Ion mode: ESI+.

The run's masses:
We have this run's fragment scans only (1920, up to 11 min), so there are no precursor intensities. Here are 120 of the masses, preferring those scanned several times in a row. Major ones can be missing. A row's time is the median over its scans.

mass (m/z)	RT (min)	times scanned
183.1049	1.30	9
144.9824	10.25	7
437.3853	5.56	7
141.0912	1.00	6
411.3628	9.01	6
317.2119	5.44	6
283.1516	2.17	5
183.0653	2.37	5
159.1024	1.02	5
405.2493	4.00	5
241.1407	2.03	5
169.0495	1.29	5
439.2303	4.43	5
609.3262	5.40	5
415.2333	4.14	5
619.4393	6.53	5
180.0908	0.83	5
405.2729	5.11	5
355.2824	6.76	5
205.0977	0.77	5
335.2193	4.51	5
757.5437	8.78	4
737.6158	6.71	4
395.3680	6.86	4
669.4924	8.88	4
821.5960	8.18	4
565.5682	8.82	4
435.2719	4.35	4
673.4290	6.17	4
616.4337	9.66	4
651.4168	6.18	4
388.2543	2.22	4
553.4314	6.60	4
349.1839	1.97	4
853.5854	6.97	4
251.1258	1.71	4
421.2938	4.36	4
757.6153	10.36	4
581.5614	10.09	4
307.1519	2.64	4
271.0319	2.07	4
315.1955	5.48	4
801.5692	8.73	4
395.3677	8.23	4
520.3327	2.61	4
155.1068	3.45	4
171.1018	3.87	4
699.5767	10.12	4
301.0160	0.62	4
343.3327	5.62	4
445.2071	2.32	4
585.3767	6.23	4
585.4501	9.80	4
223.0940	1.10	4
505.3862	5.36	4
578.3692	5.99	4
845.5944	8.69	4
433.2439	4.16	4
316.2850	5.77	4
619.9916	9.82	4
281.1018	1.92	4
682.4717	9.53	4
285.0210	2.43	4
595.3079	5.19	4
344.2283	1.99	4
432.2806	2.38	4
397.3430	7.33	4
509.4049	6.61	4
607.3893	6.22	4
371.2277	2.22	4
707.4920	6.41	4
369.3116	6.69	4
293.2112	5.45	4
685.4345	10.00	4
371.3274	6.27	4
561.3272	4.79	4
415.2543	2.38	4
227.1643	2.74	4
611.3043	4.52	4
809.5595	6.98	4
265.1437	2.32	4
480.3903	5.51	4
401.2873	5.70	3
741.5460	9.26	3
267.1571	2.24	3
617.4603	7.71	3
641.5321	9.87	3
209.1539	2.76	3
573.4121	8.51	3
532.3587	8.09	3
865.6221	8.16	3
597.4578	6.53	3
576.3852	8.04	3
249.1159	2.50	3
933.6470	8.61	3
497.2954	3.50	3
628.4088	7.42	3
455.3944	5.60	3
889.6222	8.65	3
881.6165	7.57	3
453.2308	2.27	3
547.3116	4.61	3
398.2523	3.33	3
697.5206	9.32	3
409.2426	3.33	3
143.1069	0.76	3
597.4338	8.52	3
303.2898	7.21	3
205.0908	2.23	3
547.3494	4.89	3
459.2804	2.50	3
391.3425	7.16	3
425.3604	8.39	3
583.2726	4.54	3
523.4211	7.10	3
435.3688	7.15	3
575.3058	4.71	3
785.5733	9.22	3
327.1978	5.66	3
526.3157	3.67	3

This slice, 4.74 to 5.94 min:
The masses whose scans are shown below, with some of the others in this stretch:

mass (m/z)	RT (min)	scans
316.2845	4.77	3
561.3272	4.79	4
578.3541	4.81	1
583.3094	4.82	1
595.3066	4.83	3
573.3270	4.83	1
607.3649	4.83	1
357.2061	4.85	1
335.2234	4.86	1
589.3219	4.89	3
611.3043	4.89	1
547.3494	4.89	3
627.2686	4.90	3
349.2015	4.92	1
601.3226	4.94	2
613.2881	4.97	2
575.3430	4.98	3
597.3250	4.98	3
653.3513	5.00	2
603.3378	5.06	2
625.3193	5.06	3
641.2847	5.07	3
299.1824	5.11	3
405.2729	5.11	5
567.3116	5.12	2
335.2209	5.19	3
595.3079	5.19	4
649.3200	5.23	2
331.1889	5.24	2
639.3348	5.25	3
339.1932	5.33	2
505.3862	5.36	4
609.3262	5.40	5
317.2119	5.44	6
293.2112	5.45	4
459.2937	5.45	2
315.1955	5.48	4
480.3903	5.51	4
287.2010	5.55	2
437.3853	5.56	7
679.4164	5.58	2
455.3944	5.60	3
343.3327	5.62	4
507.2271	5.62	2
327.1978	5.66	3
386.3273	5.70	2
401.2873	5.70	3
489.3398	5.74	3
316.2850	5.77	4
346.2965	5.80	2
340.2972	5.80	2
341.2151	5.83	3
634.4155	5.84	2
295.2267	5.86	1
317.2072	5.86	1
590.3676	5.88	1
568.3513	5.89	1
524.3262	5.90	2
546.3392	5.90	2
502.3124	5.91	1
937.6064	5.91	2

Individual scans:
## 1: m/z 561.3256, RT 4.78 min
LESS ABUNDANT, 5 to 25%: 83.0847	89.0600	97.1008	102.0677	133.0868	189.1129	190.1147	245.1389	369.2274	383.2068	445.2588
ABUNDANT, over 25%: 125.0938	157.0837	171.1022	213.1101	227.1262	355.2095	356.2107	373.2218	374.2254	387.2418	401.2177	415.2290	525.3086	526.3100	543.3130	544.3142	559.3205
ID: Composition C28H49O11+; not identified further. This scan alone may not settle the call.

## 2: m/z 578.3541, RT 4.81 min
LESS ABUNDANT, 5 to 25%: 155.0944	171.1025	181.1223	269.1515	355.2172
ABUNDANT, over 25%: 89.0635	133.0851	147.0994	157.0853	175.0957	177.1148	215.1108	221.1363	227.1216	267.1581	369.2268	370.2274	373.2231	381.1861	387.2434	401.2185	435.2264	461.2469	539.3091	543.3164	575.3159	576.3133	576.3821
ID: Composition C28H52NO11+; not identified further. This scan alone may not settle the call.

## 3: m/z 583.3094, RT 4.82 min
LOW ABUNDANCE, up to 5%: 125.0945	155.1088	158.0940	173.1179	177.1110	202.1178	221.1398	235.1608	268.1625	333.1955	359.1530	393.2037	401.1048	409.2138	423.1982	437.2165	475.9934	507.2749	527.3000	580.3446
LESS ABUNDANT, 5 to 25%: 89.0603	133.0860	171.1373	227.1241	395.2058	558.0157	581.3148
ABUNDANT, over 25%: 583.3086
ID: Composition C28H48NaO11+; not identified further. This ion alone may not settle the call.

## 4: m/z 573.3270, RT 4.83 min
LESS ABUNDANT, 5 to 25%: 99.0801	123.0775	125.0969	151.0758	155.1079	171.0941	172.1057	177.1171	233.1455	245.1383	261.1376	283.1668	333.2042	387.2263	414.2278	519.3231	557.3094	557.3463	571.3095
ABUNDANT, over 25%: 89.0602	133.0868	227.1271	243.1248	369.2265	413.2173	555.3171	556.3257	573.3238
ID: Ion formula probably C29H49O11+. This ion alone may not settle the call.
Peak formulas, by exact mass:
  m/z 573.3238 C29H49O11+ precursor
  m/z 556.3257 C29H48O10+•
  m/z 555.3171 C29H47O10+ loss of H2O
  m/z 413.2173 C21H33O8+
  m/z 369.2265 C20H33O6+
  m/z 245.1383 C12H21O5+
  m/z 227.1271 C12H19O4+
  m/z 151.0758 C9H11O2+
  m/z 125.0969 C8H13O+
  m/z 99.0801 C6H11O+
  m/z 89.0602 C4H9O2+

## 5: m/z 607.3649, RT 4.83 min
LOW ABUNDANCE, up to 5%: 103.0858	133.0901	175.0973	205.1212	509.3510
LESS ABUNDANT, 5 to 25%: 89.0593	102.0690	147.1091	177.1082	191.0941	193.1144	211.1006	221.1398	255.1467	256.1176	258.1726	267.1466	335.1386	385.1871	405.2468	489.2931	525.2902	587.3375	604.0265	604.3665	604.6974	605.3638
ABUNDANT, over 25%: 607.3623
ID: Fragments with one fitting formula: 89.0593 C4H9O2+.

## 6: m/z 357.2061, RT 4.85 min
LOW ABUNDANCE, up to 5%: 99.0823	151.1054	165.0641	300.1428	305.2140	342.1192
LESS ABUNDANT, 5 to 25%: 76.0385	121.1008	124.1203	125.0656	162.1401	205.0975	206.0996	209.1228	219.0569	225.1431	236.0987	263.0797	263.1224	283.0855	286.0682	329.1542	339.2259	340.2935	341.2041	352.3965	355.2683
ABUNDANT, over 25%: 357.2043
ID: Ion formula probably C22H29O4+. This scan alone may not settle the call.

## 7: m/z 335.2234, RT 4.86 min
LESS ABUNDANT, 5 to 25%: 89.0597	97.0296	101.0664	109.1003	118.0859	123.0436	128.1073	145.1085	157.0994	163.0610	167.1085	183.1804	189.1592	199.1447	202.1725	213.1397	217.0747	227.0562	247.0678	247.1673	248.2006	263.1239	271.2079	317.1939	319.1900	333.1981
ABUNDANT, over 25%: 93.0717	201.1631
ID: Precursor loses CH2O2 + H2O to 271.2079. Fragments with one fitting formula: 145.1085 C5H13N4O+, 128.1073 C7H14NO+, 118.0859 C5H12NO2+, 89.0597 C4H9O2+.

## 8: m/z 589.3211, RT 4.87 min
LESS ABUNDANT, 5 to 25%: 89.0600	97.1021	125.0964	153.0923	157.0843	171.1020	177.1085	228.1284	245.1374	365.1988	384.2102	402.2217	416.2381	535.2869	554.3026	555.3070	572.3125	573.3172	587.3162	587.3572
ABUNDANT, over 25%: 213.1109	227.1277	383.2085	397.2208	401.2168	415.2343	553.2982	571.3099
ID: Ion formula probably C29H49O12+.
Peak formulas, by exact mass:
  m/z 571.3099 C29H47O11+ loss of H2O
  m/z 415.2343 C21H35O8+
  m/z 401.2168 C20H33O8+
  m/z 397.2208 C21H33O7+
  m/z 383.2085 C20H31O7+
  m/z 227.1277 C12H19O4+
  m/z 171.1020 C9H15O3+
  m/z 125.0964 C8H13O+
  m/z 97.1021 C7H13+
  m/z 89.0600 C4H9O2+

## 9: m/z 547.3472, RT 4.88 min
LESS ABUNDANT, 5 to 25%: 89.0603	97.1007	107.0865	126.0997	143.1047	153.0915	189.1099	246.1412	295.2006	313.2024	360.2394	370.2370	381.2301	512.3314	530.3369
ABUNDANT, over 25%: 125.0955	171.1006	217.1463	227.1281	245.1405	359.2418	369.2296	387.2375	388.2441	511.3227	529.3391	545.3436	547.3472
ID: Ion formula probably C28H51O10+.
Peak formulas, by exact mass:
  m/z 529.3391 C28H49O9+ loss of H2O
  m/z 387.2375 C20H35O7+
  m/z 359.2418 C19H35O6+
  m/z 313.2024 C17H29O5+
  m/z 227.1281 C12H19O4+
  m/z 153.0915 C9H13O2+
  m/z 125.0955 C8H13O+
  m/z 107.0865 C8H11+
  m/z 97.1007 C7H13+
  m/z 89.0603 C4H9O2+

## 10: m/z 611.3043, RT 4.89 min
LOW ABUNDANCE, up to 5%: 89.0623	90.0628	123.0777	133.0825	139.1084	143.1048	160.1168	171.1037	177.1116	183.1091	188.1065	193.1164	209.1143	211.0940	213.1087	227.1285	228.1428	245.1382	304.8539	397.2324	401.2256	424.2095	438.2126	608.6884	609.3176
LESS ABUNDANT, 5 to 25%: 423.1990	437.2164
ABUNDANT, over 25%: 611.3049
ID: Ion formula probably C29H48NaO12+.
Peak formulas, by exact mass:
  m/z 611.3049 C29H48NaO12+ precursor
  m/z 424.2095 C22H32O8+•
  m/z 423.1990 C20H32NaO8+
  m/z 245.1382 C12H21O5+
  m/z 227.1285 C12H19O4+
  m/z 211.0940 C9H16NaO4+
  m/z 209.1143 C10H18NaO3+
  m/z 123.0777 C6H12NaO+

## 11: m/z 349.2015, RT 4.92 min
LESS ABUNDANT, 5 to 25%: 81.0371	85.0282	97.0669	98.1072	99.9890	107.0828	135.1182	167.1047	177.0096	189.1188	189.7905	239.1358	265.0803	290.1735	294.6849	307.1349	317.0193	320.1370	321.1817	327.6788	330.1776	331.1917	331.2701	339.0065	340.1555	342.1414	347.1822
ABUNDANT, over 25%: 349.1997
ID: Ion formula probably C20H29O5+. The call may need more than this one scan.

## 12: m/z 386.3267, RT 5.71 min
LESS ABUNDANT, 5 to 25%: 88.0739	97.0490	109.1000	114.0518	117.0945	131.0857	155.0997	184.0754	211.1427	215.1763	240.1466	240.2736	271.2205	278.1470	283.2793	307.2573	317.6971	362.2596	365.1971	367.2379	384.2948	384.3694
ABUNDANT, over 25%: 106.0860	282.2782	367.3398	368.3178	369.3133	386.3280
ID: Composition C22H44NO4+; not identified further.
Peak formulas, by exact mass:
  m/z 386.3280 C22H44NO4+ precursor
  m/z 368.3178 C22H42NO3+ loss of H2O
  m/z 282.2782 C18H36NO+
  m/z 131.0857 C10H11+
  m/z 106.0860 C4H12NO2+

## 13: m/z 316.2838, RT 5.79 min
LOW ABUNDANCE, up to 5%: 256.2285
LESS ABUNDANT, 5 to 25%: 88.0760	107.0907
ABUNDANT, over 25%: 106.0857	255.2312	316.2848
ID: Ion C18H38NO3+, likely [M+H]+ of C18H37NO3; structure open. This scan alone may not settle the call.
Peak formulas, by exact mass:
  m/z 316.2848 C18H38NO3+ precursor
  m/z 256.2285 C15H30NO2+ loss of C3H8O
  m/z 255.2312 C16H31O2+ loss of C2H7NO
  m/z 106.0857 C4H12NO2+
  m/z 88.0760 C4H10NO+
Chance of each structure for C18H37NO3 [M+H]+:
  N,N-bis(2-hydroxyethyl)tetradecanamide, CCCCCCCCCCCCCC(=O)N(CCO)CCO: 38%
  not listed: 62%

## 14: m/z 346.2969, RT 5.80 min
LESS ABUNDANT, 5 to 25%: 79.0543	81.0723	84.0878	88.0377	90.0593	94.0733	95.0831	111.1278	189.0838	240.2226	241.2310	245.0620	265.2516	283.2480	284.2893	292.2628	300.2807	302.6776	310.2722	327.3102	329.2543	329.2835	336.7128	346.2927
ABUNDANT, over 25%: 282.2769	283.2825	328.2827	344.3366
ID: Composition C19H40NO4+; not identified further. This scan alone may not settle the call.

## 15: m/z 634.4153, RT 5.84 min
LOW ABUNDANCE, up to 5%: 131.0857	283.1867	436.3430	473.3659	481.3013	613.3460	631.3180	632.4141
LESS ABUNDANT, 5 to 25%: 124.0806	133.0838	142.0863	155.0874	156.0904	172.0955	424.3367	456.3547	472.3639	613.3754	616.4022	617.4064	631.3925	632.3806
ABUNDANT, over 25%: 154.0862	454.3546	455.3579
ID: Ion formula probably C31H57N5NaO7+. This ion alone may not settle the call.
Peak formulas, by exact mass:
  m/z 616.4022 C31H55N5NaO6+ loss of H2O
  m/z 454.3546 C26H48NO5+
  m/z 424.3367 C20H46N3O6+
  m/z 283.1867 C11H27N2O6+
  m/z 154.0862 C8H12NO2+
  m/z 142.0863 C7H12NO2+
  m/z 131.0857 C10H11+

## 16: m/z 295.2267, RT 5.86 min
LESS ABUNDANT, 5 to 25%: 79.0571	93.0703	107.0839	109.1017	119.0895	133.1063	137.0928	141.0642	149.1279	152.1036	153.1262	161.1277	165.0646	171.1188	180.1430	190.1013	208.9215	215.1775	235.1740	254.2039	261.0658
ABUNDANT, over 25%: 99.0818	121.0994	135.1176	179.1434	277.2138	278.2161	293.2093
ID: Composition C18H31O3+; not identified further.

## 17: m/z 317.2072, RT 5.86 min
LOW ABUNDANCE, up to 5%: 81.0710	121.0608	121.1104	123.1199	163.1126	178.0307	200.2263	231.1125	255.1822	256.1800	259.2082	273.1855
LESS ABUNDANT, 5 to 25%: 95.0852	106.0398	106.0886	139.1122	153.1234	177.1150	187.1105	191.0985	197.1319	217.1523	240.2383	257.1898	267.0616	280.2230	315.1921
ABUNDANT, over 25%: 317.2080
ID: Ion formula probably C18H30NaO3+. This scan alone may not settle the call.

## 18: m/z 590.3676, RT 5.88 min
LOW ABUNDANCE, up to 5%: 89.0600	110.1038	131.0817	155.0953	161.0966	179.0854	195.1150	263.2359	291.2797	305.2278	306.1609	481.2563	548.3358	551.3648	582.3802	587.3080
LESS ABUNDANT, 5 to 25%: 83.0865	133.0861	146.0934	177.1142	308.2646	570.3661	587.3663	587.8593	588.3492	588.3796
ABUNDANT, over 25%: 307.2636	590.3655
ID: Fragments with one fitting formula: 131.0817 C5H11N2O2+, 89.0600 C4H9O2+.

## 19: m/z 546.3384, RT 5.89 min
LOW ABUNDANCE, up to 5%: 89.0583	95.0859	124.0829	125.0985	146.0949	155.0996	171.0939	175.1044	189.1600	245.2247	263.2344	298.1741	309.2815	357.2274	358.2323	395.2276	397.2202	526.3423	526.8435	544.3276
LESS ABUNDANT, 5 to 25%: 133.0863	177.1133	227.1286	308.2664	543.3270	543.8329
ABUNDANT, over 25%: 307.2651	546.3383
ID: Fragments with one fitting formula: 95.0859 C7H11+.

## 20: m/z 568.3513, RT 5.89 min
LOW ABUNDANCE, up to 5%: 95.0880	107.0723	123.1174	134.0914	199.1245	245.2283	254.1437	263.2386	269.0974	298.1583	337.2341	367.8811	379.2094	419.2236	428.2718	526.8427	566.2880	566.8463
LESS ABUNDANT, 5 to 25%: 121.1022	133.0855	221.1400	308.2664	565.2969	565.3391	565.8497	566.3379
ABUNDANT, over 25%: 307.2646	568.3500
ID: Fragments with one fitting formula: 123.1174 C9H15+.

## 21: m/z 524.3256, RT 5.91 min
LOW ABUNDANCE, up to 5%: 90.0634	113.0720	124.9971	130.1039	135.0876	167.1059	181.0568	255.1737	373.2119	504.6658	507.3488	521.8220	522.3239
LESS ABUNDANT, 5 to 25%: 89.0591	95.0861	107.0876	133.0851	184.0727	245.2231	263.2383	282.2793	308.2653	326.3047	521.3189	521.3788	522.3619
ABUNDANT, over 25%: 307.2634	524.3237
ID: Fragments with one fitting formula: 95.0861 C7H11+, 89.0591 C4H9O2+.

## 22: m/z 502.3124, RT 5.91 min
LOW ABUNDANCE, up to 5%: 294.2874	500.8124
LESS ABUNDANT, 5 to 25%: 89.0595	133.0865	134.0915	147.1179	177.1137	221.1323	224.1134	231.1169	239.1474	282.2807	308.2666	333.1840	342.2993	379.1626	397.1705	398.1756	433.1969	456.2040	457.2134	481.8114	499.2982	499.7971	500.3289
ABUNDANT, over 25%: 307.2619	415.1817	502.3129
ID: Ion formula probably C27H45NNaO6+. This scan alone may not settle the call.

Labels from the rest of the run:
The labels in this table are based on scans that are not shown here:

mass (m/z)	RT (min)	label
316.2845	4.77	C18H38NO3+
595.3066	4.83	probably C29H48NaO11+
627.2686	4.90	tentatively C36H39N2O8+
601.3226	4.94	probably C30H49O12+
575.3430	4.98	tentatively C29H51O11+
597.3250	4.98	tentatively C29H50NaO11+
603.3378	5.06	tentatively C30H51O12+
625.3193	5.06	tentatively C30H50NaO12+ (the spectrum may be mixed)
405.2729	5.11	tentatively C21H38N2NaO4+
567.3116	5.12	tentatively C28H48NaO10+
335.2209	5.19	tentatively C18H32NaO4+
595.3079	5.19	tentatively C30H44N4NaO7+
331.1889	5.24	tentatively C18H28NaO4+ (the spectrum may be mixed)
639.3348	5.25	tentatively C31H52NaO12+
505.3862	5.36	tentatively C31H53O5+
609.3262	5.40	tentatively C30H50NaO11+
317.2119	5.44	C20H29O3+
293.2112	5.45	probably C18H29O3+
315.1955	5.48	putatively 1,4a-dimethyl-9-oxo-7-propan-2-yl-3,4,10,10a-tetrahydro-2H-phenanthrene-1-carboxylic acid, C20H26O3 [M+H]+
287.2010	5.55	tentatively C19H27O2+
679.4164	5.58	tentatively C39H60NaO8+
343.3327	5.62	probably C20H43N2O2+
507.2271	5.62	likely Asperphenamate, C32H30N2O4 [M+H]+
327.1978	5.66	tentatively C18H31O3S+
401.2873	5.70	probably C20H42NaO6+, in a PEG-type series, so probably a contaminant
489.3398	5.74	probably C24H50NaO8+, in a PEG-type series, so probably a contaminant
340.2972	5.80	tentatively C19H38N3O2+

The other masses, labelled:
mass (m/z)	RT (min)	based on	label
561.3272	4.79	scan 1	probably C28H49O11+
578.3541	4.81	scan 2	probably C28H52NO11+
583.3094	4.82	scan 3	probably C28H48NaO11+
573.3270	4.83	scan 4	tentatively C29H49O11+
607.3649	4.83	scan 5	unknown
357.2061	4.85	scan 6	tentatively C22H29O4+
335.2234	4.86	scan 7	unknown
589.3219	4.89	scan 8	tentatively C29H49O12+
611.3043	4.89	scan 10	tentatively C29H48NaO12+
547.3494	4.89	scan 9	tentatively C28H51O10+
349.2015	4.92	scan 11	tentatively C20H29O5+
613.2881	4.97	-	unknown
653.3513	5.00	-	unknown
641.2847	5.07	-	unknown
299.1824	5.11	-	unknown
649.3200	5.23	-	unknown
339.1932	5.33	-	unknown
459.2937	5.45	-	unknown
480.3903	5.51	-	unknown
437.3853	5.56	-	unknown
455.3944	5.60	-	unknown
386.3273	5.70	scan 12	C22H44NO4+
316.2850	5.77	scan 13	probably C18H37NO3 [M+H]+
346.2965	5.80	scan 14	probably C19H40NO4+
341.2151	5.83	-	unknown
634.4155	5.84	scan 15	tentatively C31H57N5NaO7+
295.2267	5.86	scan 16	probably C18H31O3+
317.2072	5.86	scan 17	tentatively C18H30NaO3+
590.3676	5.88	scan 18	unknown
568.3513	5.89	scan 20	unknown
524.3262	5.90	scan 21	unknown
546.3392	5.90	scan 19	unknown
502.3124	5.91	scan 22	tentatively C27H45NNaO6+
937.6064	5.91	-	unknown